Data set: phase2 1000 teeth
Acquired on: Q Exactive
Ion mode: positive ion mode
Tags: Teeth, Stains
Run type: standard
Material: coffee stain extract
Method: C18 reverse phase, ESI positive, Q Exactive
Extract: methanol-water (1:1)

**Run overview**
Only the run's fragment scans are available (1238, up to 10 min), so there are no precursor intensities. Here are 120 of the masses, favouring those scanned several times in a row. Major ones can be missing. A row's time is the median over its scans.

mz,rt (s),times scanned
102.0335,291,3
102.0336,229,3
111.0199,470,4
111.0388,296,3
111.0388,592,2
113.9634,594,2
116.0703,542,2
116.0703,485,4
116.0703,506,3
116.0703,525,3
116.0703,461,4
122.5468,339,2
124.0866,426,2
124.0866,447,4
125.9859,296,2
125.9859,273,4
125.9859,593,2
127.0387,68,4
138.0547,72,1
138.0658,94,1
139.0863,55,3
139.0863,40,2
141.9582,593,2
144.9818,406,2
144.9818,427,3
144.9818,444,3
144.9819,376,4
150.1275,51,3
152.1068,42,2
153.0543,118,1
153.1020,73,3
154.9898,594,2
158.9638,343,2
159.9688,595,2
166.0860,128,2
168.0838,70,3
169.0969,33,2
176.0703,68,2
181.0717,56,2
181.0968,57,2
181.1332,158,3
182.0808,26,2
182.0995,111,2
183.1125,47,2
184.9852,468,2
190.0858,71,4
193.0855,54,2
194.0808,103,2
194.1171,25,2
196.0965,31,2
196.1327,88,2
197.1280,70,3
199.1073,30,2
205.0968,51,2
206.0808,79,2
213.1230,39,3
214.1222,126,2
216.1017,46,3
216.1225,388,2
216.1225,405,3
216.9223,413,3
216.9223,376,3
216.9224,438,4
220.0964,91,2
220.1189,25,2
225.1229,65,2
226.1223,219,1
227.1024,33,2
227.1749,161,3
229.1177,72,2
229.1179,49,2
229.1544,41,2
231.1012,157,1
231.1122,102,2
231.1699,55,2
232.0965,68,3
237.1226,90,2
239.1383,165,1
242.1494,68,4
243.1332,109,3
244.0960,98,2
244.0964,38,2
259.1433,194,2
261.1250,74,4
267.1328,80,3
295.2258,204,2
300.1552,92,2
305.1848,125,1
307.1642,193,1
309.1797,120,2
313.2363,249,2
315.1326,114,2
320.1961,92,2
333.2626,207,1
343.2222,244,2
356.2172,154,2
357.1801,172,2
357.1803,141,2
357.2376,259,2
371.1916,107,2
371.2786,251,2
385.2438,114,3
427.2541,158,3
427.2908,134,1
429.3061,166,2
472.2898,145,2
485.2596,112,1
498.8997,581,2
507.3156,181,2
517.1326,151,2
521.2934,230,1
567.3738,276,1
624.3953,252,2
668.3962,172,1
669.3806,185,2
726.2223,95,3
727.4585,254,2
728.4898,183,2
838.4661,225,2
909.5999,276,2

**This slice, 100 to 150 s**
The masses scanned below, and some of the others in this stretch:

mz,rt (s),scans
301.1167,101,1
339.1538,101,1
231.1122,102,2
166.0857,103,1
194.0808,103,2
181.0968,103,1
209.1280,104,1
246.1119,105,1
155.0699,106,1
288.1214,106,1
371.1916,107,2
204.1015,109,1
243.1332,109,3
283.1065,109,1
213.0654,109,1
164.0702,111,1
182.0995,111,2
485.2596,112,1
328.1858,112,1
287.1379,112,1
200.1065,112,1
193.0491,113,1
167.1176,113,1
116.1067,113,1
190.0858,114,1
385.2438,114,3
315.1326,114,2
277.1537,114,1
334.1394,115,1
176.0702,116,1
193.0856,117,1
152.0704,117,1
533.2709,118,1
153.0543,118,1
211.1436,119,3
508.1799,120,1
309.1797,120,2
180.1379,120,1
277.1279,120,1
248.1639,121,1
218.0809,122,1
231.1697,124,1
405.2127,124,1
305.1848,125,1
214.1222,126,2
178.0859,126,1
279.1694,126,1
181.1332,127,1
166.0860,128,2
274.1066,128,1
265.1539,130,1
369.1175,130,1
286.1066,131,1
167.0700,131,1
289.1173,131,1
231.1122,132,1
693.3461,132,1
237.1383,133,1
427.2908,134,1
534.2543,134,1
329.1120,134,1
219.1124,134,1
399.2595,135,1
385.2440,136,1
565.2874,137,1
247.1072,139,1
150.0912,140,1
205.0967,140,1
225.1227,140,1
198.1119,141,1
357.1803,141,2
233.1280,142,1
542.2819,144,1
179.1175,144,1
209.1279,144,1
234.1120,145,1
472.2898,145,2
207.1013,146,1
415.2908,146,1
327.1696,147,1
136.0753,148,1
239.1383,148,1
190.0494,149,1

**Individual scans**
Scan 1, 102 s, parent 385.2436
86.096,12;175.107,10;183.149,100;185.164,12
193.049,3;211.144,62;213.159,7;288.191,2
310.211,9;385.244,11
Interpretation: Ion C18H33N4O5+, likely [M+H]+ of C18H32N4O5; structure open. Estimated probability 1.00.
Candidates for C18H32N4O5 [M+H]+, with the chance of each:
- CCC(C)C(NC(=O)C1CCCN1)C(=O)NC(C(=O)NCC(=O)O)C(C)C (in silico): 0.08
- CC(C)CC(NC(=O)C1CCCN1)C(=O)NC(C(=O)NCC(=O)O)C(C)C (in silico): 0.07
- something else: 0.85
Annotated peaks:
- 86.096: C5H12N+
- 175.107: C7H15N2O3+
- 183.149: C10H19N2O+
- 185.164: C10H21N2O+
- 211.144: C11H19N2O2+ (loss of C7H14N2O3)
- 213.159: C11H21N2O2+ (loss of C7H12N2O3)
- 310.211: C16H28N3O3+ (loss of C2H5NO2)
- 385.244: precursor

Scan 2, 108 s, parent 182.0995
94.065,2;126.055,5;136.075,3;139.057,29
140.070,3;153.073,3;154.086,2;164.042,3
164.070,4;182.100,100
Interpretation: Ion formula C10H16NS+; adduct and structure open. Estimated probability 0.95.
Annotated peaks:
- 94.065: C6H8N+ (loss of C4H8S)
- 139.057: C8H11S+ (loss of C2H5N)
- 153.073: C9H13S+ (loss of CH3N)
- 182.100: precursor

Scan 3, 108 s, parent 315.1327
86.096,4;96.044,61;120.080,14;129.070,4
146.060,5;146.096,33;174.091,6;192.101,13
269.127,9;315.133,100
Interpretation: Ion formula C17H19N2O4+; adduct and structure open. Estimated probability 0.98.
Candidates for C17H19N2O4 [M]+, with the chance of each:
- CC(C(=O)NC(Cc1ccccc1)C(=O)O)[n+]1cccc(O)c1 (in silico): 0.22
- something else: 0.78
Annotated peaks:
- 86.096: C5H12N+
- 96.044: C5H6NO+
- 120.080: C8H10N+ (loss of C9H9NO4)
- 129.070: C10H9+ (loss of C7H10N2O4)
- 146.060: C9H8NO+ (loss of C8H11NO3)
- 146.096: C10H12N+ (loss of C7H7NO4)
- 174.091: C11H12NO+ (loss of C6H7NO3)
- 192.101: C11H14NO2+ (loss of C6H5NO2)
- 269.127: C16H17N2O2+ (loss of CH2O2)
- 315.133: precursor

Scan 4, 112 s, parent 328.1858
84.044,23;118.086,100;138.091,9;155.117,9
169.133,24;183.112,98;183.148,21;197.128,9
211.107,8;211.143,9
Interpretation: Ion C15H26N3O5+, likely [M+H]+ of C15H25N3O5; structure open. Estimated probability 0.88.
Candidates, with the chance of each:
- CC(C)C(NC(=O)C(NC(=O)C1CCC(=O)N1)C(C)C)C(=O)O as [M+H]+ (in silico): 0.19
- Glu-Val-Val, CC(C)C(NC(=O)C(NC(=O)C(N)CCC(=O)O)C(C)C)C(=O)O as [M+H-H2O]+: 0.03
- something else: 0.78
Annotated peaks:
- 84.044: C4H6NO+
- 118.086: C5H12NO2+
- 138.091: C8H12NO+ (loss of C7H14N2O4)
- 155.117: C8H15N2O+ (loss of C7H11NO4)
- 169.133: C9H17N2O+ (loss of C6H9NO4)
- 183.112: C9H15N2O2+ (loss of C6H11NO3)
- 183.148: C10H19N2O+ (loss of C5H7NO4)
- 197.128: C10H17N2O2+ (loss of C5H9NO3)
- 211.107: C10H15N2O3+ (loss of C5H11NO2)
- 211.143: C11H19N2O2+ (loss of C4H7NO3)

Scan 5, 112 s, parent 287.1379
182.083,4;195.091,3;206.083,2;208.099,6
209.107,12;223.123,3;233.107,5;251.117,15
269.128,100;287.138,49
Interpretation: Ion C16H19N2O3+, likely [M+H]+ of C16H18N2O3; structure open. Estimated probability 0.98.
Candidates for C16H18N2O3 [M+H]+, with the chance of each:
- OCC(O)C(O)CCc1nccc2c1[nH]c1ccccc12 (in silico): 0.11
- something else: 0.89
Annotated peaks:
- 209.107: C14H13N2+ (loss of C2H6O3)
- 233.107: C16H13N2+ (loss of 3 H2O)
- 251.117: C16H15N2O+ (loss of 2 H2O)
- 269.128: C16H17N2O2+ (loss of H2O)
- 287.138: precursor

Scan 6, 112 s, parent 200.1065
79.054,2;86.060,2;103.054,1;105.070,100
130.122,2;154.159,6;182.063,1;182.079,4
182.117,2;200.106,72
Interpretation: Ion formula C13H14NO+; adduct and structure open. May be an in-source fragment. Estimated probability 0.99.
Annotated peaks:
- 105.070: C8H9+ (loss of C5H5NO)
- 200.106: precursor

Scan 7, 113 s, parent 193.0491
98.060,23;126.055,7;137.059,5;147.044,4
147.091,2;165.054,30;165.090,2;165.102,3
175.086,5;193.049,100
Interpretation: Ion formula C10H9O4+; adduct and structure open. Estimated probability 0.98.
Annotated peaks:
- 137.059: C8H9O2+ (loss of C2O2)
- 147.044: C9H7O2+ (loss of CH2O2)
- 165.054: C9H9O3+ (loss of CO)
- 193.049: precursor

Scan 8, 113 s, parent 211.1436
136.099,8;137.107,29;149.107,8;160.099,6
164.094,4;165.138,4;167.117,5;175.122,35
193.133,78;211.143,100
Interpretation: Ion formula C11H19N2O2+; adduct and structure open. Estimated probability 0.99.
Annotated peaks:
- 136.099: C8H12N2+•
- 137.107: C8H13N2+ (loss of C3H6O2)
- 149.107: C9H13N2+ (loss of C2H6O2)
- 165.138: C10H17N2+ (loss of CH2O2)
- 167.117: C9H15N2O+ (loss of C2H4O)
- 175.122: C11H15N2+ (loss of 2 H2O)
- 193.133: C11H17N2O+ (loss of H2O)
- 211.143: precursor

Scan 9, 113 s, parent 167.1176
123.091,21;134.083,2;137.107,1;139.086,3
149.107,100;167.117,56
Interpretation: Ion C9H15N2O+, likely [M+H]+ of C9H14N2O; structure open. Estimated probability 0.85.
Annotated peaks:
- 123.091: C7H11N2+ (loss of C2H4O)
- 149.107: C9H13N2+ (loss of H2O)
- 167.117: precursor

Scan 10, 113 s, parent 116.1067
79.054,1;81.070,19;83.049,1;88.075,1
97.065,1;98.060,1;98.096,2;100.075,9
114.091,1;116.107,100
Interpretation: Ion formula C6H14NO+; adduct and structure open. Estimated probability 1.00.
Annotated peaks:
- 81.070: C6H9+ (loss of H2O + NH3)
- 98.096: C6H12N+ (loss of H2O)
- 100.075: C5H10NO+ (loss of CH4)
- 116.107: precursor

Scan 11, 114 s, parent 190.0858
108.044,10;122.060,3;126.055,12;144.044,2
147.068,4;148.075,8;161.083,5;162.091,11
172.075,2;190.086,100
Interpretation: Ion formula C11H12NO2+; adduct and structure open. Estimated probability 0.99.
Annotated peaks:
- 108.044: C6H6NO+ (loss of C5H6O)
- 122.060: C7H8NO+ (loss of C4H4O)
- 126.055: C6H8NO2+ (loss of C5H4)
- 144.044: C9H6NO+ (loss of C2H6O)
- 147.068: C9H9NO+•
- 148.075: C9H10NO+ (loss of C2H2O)
- 161.083: C10H11NO+•
- 162.091: C10H12NO+ (loss of CO)
- 172.075: C11H10NO+ (loss of H2O)
- 190.086: precursor

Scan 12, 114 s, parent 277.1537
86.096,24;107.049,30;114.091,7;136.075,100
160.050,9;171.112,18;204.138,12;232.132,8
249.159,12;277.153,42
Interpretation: Level 3: C15H20N2O3 | [M+H]+ | Cyclo(Tyr-Leu) or isomer | CC(C)CC1NC(=O)C(Cc2ccc(O)cc2)NC1=O.
Annotated peaks:
- 86.096: C5H12N+ (loss of C10H9NO3)
- 107.049: C7H7O+ (loss of C8H14N2O2)
- 114.091: C6H12NO+ (loss of C9H9NO2)
- 136.075: C8H10NO+ (loss of C7H11NO2)
- 171.112: C8H15N2O2+ (loss of C7H6O)
- 204.138: C13H18NO+ (loss of C2H3NO2)
- 232.132: C14H18NO2+ (loss of CH3NO)
- 249.159: C14H21N2O2+ (loss of CO)
- 277.153: precursor

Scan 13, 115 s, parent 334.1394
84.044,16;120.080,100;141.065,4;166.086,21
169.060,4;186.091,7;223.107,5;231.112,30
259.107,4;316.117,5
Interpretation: Ion formula C16H20N3O5+; adduct and structure open. Estimated probability 0.99.
Annotated peaks:
- 84.044: C4H6NO+
- 120.080: C8H10N+
- 166.086: C9H12NO2+ (loss of C7H8N2O3)
- 186.091: C12H12NO+ (loss of C4H8N2O4)
- 223.107: C11H15N2O3+ (loss of C5H5NO2)
- 231.112: C13H15N2O2+ (loss of C3H5NO3)
- 259.107: C14H15N2O3+ (loss of C2H5NO2)

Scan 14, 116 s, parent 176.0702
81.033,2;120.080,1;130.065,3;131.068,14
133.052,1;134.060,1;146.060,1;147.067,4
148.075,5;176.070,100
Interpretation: Ion formula C10H10NO2+; adduct and structure open. Estimated probability 1.00.
Annotated peaks:
- 81.033: C5H5O+ (loss of C5H5NO)
- 120.080: C8H10N+ (loss of C2O2)
- 130.065: C9H8N+ (loss of CH2O2)
- 134.060: C8H8NO+ (loss of C2H2O)
- 146.060: C9H8NO+ (loss of CH2O)
- 147.067: C9H9NO+•
- 148.075: C9H10NO+ (loss of CO)
- 176.070: precursor

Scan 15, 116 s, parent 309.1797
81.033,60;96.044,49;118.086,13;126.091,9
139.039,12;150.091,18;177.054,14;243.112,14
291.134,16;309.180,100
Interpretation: Ion C16H25N2O4+, likely [M+H]+ of C16H24N2O4; structure open. Estimated probability 0.72.
Annotated peaks:
- 81.033: C5H5O+
- 96.044: C5H6NO+
- 118.086: C5H12NO2+ (loss of C11H13NO2)
- 126.091: C7H12NO+ (loss of C9H13NO3)
- 139.039: C7H7O3+ (loss of C9H18N2O)
- 150.091: C9H12NO+ (loss of C7H13NO3)
- 177.054: C10H9O3+ (loss of C6H16N2O)
- 243.112: C14H15N2O2+
- 309.180: precursor

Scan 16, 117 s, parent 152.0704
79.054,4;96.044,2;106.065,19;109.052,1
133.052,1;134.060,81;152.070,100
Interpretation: Ion C8H10NO2+, likely [M+H]+ of C8H9NO2; structure open. Estimated probability 0.81.
Annotated peaks:
- 79.054: C6H7+ (loss of C2H3NO2)
- 106.065: C7H8N+ (loss of CH2O2)
- 134.060: C8H8NO+ (loss of H2O)
- 152.070: precursor

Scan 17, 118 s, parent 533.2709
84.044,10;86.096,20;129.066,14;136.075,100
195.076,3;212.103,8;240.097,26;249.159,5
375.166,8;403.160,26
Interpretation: Ion C25H37N6O7+, likely [M+H]+ of C25H36N6O7; structure open. Estimated probability 0.99.
Annotated peaks:
- 84.044: C4H6NO+
- 86.096: C5H12N+
- 129.066: C5H9N2O2+
- 136.075: C8H10NO+
- 212.103: C9H14N3O3+
- 240.097: C10H14N3O4+
- 249.159: C14H21N2O2+
- 375.166: C18H23N4O5+ (loss of C7H14N2O2)
- 403.160: C19H23N4O6+ (loss of C6H14N2O)

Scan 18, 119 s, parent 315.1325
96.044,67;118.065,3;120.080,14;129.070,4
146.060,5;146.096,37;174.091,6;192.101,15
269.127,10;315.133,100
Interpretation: Ion formula C17H19N2O4+; adduct and structure open. Estimated probability 0.98.
Candidates for C17H19N2O4 [M]+, with the chance of each:
- CC(C(=O)NC(Cc1ccccc1)C(=O)O)[n+]1cccc(O)c1 (in silico): 0.22
- something else: 0.78
Annotated peaks:
- 96.044: C5H6NO+
- 118.065: C8H8N+ (loss of C9H11NO4)
- 120.080: C8H10N+ (loss of C9H9NO4)
- 129.070: C10H9+ (loss of C7H10N2O4)
- 146.060: C9H8NO+ (loss of C8H11NO3)
- 146.096: C10H12N+ (loss of C7H7NO4)
- 174.091: C11H12NO+ (loss of C6H7NO3)
- 192.101: C11H14NO2+ (loss of C6H5NO2)
- 269.127: C16H17N2O2+ (loss of CH2O2)
- 315.133: precursor

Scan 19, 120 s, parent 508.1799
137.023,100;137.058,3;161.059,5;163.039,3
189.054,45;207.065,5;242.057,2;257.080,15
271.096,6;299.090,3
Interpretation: C24H30NO11+ fits the precursor's mass; [M+NH4]+ of C24H26O11. Structure not assigned.
Annotated peaks:
- 137.023: C7H5O3+
- 161.059: C10H9O2+
- 189.054: C11H9O3+
- 207.065: C11H11O4+
- 257.080: C15H13O4+
- 271.096: C16H15O4+

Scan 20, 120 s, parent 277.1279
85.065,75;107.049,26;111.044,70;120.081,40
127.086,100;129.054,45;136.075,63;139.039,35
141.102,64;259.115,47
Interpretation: Low-mass fragments fit 141.102 C7H13N2O+, 136.075 C8H10NO+, 129.054 C6H9O3+, 127.086 C6H11N2O+, 120.081 C8H10N+, 111.044 C6H7O2+, 85.065 C5H9O+. Often a marker: 136.075 (tyrosine immonium), 120.081 (phenylalanine immonium); isomers are possible. Formula candidates: C13H17N4O3+ 0.47.

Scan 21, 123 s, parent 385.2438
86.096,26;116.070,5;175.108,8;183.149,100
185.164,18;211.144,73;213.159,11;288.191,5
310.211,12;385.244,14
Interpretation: Ion C18H33N4O5+, likely [M+H]+ of C18H32N4O5; structure open. Estimated probability 0.99.
Candidates for C18H32N4O5 [M+H]+, with the chance of each:
- CCC(C)C(NC(=O)C1CCCN1)C(=O)NC(C(=O)NCC(=O)O)C(C)C (in silico): 0.08
- CC(C)CC(NC(=O)C1CCCN1)C(=O)NC(C(=O)NCC(=O)O)C(C)C (in silico): 0.07
- something else: 0.85
Annotated peaks:
- 86.096: C5H12N+
- 116.070: C5H10NO2+
- 175.108: C7H15N2O3+
- 183.149: C10H19N2O+
- 185.164: C10H21N2O+
- 211.144: C11H19N2O2+ (loss of C7H14N2O3)
- 213.159: C11H21N2O2+ (loss of C7H12N2O3)
- 288.191: C13H26N3O4+ (loss of C5H7NO)
- 310.211: C16H28N3O3+ (loss of C2H5NO2)
- 385.244: precursor

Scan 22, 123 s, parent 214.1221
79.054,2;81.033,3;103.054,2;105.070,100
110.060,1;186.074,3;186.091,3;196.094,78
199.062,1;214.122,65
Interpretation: Ion formula C14H16NO+; adduct and structure open. Estimated probability 1.00.
Annotated peaks:
- 105.070: C8H9+ (loss of C6H7NO)
- 214.122: precursor

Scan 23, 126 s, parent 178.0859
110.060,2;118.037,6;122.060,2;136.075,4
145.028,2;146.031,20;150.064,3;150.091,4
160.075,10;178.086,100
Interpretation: Ion C10H12NO2+, likely [M+H]+ of C10H11NO2; structure open.

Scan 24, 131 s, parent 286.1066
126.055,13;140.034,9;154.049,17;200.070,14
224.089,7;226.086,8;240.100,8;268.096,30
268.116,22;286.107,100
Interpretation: Ion C16H16NO4+, likely [M+H]+ of C16H15NO4; structure open. Estimated probability 0.80.
Annotated peaks:
- 126.055: C6H8NO2+ (loss of C10H8O2)
- 140.034: C6H6NO3+ (loss of C10H10O)
- 154.049: C7H8NO3+ (loss of C9H8O)
- 200.070: C12H10NO2+ (loss of C4H6O2)
- 226.086: C14H12NO2+ (loss of C2H4O2)
- 240.100: C15H14NO2+ (loss of CH2O2)
- 268.096: C16H14NO3+ (loss of H2O)
- 286.107: precursor

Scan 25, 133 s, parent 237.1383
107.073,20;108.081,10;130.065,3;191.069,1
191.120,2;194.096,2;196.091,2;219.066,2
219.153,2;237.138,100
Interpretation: Formula candidates: C16H17N2+ 0.89. Top candidate: [M+H]+ of C16H16N2. Assuming C16H17N2+: fragments: 194.096 C14H12N+, 130.065 C9H8N+, 108.081 C7H10N+.

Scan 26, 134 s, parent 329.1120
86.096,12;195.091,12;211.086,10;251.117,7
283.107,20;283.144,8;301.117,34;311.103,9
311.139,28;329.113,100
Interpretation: Ion C17H17N2O5+, likely [M+H]+ of C17H16N2O5; structure open. Estimated probability 0.75.
Annotated peaks:
- 195.091: C13H11N2+ (loss of C4H6O5)
- 211.086: C13H11N2O+ (loss of C4H6O4)
- 251.117: C16H15N2O+ (loss of CH2O4)
- 283.107: C16H15N2O3+ (loss of CH2O2)
- 301.117: C16H17N2O4+ (loss of CO)
- 311.103: C17H15N2O4+ (loss of H2O)
- 329.113: precursor

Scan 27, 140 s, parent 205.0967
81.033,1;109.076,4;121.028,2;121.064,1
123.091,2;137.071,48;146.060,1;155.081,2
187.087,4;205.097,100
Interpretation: Ion formula C11H13N2O2+; adduct and structure open. Estimated probability 0.99.
Annotated peaks:
- 109.076: C6H9N2+ (loss of C5H4O2)
- 123.091: C7H11N2+ (loss of C4H2O2)
- 137.071: C7H9N2O+ (loss of C4H4O)
- 187.087: C11H11N2O+ (loss of H2O)
- 205.097: precursor

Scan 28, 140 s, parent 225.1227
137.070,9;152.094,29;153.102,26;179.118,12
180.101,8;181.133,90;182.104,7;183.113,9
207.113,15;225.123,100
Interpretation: Ion formula C11H17N2O3+; adduct and structure open. Estimated probability 0.99.
Annotated peaks:
- 137.070: C7H9N2O+ (loss of C4H8O2)
- 152.094: C8H12N2O+•
- 153.102: C8H13N2O+ (loss of C3H4O2)
- 179.118: C10H15N2O+ (loss of CH2O2)
- 180.101: C10H14NO2+ (loss of CH3NO)
- 181.133: C10H17N2O+ (loss of CO2)
- 183.113: C9H15N2O2+ (loss of C2H2O)
- 207.113: C11H15N2O2+ (loss of H2O)
- 225.123: precursor

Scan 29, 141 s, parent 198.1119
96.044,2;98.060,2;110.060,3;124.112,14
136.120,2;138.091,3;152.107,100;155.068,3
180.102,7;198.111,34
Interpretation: Ion C10H16NO3+, likely [M+H]+ of C10H15NO3; structure open. Estimated probability 0.80.
Annotated peaks:
- 124.112: C8H14N+ (loss of C2H2O3)
- 152.107: C9H14NO+ (loss of CH2O2)
- 180.102: C10H14NO2+ (loss of H2O)
- 198.111: precursor

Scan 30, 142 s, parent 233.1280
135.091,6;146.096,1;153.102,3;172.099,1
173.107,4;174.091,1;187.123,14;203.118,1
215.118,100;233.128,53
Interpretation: Ion formula C13H17N2O2+; adduct and structure open. Estimated probability 1.00.
Annotated peaks:
- 135.091: C8H11N2+ (loss of C5H6O2)
- 187.123: C12H15N2+ (loss of CH2O2)
- 215.118: C13H15N2O+ (loss of H2O)
- 233.128: precursor

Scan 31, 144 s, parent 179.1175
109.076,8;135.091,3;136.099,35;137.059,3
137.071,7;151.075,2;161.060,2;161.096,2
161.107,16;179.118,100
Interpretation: Ion formula C10H15N2O+; adduct and structure open. Estimated probability 1.00.
Annotated peaks:
- 109.076: C6H9N2+ (loss of C4H6O)
- 135.091: C8H11N2+ (loss of C2H4O)
- 136.099: C8H12N2+•
- 137.071: C7H9N2O+ (loss of C3H6)
- 161.107: C10H13N2+ (loss of H2O)
- 179.118: precursor

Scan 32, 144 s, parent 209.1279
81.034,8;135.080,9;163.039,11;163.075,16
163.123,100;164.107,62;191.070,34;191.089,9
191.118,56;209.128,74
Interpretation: Ion formula C11H17N2O2+; adduct and structure open. Estimated probability 0.99.
Annotated peaks:
- 81.034: C5H5O+ (loss of C6H12N2O)
- 135.080: C9H11O+ (loss of C2H6N2O)
- 163.075: C10H11O2+ (loss of CH6N2)
- 163.123: C10H15N2+ (loss of CH2O2)
- 164.107: C10H14NO+ (loss of CH3NO)
- 191.118: C11H15N2O+ (loss of H2O)
- 209.128: precursor

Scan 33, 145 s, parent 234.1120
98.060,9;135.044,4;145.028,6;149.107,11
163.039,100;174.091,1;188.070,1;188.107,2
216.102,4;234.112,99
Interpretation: Ion formula C13H16NO3+; adduct and structure open. Estimated probability 1.00.
Annotated peaks:
- 98.060: C5H8NO+ (loss of C8H8O2)
- 145.028: C9H5O2+ (loss of C4H11NO)
- 163.039: C9H7O3+ (loss of C4H9N)
- 234.112: precursor

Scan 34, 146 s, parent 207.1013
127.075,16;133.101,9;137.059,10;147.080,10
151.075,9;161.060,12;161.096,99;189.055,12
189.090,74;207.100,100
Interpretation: Ion formula C12H15O3+; adduct and structure open. Estimated probability 1.00.
Annotated peaks:
- 127.075: C7H11O2+ (loss of C5H4O)
- 133.101: C10H13+ (loss of C2H2O3)
- 137.059: C8H9O2+ (loss of C4H6O)
- 147.080: C10H11O+ (loss of C2H4O2)
- 151.075: C9H11O2+ (loss of C3H4O)
- 161.060: C10H9O2+ (loss of C2H6O)
- 161.096: C11H13O+ (loss of CH2O2)
- 189.090: C12H13O2+ (loss of H2O)
- 207.100: precursor

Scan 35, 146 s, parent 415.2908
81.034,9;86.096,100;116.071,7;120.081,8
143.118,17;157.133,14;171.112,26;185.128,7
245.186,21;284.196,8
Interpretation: Ion C20H39N4O5+, likely [M+H]+ of C20H38N4O5; structure open. Estimated probability 0.93.
Annotated peaks:
- 81.034: C5H5O+
- 86.096: C5H12N+
- 116.071: C5H10NO2+
- 120.081: C8H10N+
- 143.118: C7H15N2O+
- 157.133: C8H17N2O+
- 171.112: C8H15N2O2+
- 185.128: C9H17N2O2+
- 245.186: C12H25N2O3+ (loss of C8H14N2O2)
- 284.196: C14H26N3O3+ (loss of C6H13NO2)

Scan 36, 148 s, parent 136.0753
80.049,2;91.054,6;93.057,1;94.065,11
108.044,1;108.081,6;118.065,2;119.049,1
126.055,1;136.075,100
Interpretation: Ion formula C8H10NO+; adduct and structure open. Estimated probability 1.00.
Annotated peaks:
- 80.049: C5H6N+ (loss of C3H4O)
- 91.054: C7H7+ (loss of CH3NO)
- 94.065: C6H8N+ (loss of C2H2O)
- 108.044: C6H6NO+ (loss of C2H4)
- 108.081: C7H10N+ (loss of CO)
- 118.065: C8H8N+ (loss of H2O)
- 119.049: C8H7O+ (loss of NH3)
- 136.075: precursor

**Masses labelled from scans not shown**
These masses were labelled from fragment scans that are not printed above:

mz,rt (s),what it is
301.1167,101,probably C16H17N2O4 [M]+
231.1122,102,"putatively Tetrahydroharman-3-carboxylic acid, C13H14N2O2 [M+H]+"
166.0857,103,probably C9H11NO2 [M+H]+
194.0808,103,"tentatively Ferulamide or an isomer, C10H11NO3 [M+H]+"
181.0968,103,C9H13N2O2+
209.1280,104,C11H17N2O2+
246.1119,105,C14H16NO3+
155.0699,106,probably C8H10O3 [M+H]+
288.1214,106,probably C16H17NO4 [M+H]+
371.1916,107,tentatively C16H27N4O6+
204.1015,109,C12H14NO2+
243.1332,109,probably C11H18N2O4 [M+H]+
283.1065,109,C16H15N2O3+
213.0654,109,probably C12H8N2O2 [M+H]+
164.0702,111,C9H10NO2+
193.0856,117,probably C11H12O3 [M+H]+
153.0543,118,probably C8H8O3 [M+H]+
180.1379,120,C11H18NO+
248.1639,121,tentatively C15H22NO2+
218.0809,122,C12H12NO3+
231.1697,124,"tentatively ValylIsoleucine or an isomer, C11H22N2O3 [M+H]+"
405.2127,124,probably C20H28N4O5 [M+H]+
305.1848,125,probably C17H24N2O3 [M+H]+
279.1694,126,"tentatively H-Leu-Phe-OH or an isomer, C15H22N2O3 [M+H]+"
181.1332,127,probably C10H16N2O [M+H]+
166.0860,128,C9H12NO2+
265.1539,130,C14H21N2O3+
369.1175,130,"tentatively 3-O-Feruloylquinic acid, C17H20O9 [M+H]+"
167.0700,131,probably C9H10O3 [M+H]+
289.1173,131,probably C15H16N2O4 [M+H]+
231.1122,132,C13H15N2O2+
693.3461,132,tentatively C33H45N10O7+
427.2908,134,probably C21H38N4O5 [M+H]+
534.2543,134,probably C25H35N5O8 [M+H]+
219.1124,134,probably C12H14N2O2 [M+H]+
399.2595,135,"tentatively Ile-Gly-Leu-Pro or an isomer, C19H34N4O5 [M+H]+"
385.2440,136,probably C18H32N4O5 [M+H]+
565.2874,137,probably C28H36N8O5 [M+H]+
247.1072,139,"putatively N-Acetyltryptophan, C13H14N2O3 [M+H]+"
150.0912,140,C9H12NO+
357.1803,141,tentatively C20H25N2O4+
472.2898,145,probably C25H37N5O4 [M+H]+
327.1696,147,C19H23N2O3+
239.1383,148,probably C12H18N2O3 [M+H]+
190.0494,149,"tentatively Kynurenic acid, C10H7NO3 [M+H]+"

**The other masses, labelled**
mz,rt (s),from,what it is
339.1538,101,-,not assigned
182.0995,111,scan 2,C10H16NS+
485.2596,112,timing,probably [2M+H]+ of the molecule that gives 243.1332 (C11H18N2O4)
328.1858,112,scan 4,probably C15H25N3O5 [M+H]+
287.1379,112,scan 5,probably C16H18N2O3 [M+H]+
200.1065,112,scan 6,C13H14NO+
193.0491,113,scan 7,C10H9O4+
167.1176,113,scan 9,probably C9H14N2O [M+H]+
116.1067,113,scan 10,C6H14NO+
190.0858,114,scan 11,C11H12NO2+
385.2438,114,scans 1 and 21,probably C18H32N4O5 [M+H]+
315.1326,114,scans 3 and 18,C17H19N2O4+
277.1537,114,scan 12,"tentatively Cyclo(Tyr-Leu) or an isomer, C15H20N2O3 [M+H]+"
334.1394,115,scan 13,C16H20N3O5+
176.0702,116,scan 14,C10H10NO2+
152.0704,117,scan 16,probably C8H9NO2 [M+H]+
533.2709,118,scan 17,probably C25H36N6O7 [M+H]+
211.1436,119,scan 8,C11H19N2O2+
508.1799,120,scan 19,probably C24H26O11 [M+NH4]+
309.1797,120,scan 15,probably C16H24N2O4 [M+H]+
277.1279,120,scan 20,not assigned
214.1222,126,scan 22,C14H16NO+
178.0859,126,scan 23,probably C10H11NO2 [M+H]+
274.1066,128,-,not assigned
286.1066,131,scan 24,probably C16H15NO4 [M+H]+
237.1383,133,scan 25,not assigned
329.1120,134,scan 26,probably C17H16N2O5 [M+H]+
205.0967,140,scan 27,C11H13N2O2+
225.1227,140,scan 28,C11H17N2O3+
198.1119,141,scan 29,probably C10H15NO3 [M+H]+
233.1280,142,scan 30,C13H17N2O2+
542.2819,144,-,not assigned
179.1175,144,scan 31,C10H15N2O+
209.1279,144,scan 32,C11H17N2O2+
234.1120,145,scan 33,C13H16NO3+
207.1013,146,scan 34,C12H15O3+
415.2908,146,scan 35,probably C20H38N4O5 [M+H]+
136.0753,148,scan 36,C8H10NO+

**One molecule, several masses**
- At 109 s, 2 masses probably come from one molecule, C11H18N2O4: 243.1332 [M+H]+ and 485.2596 [2M+H]+.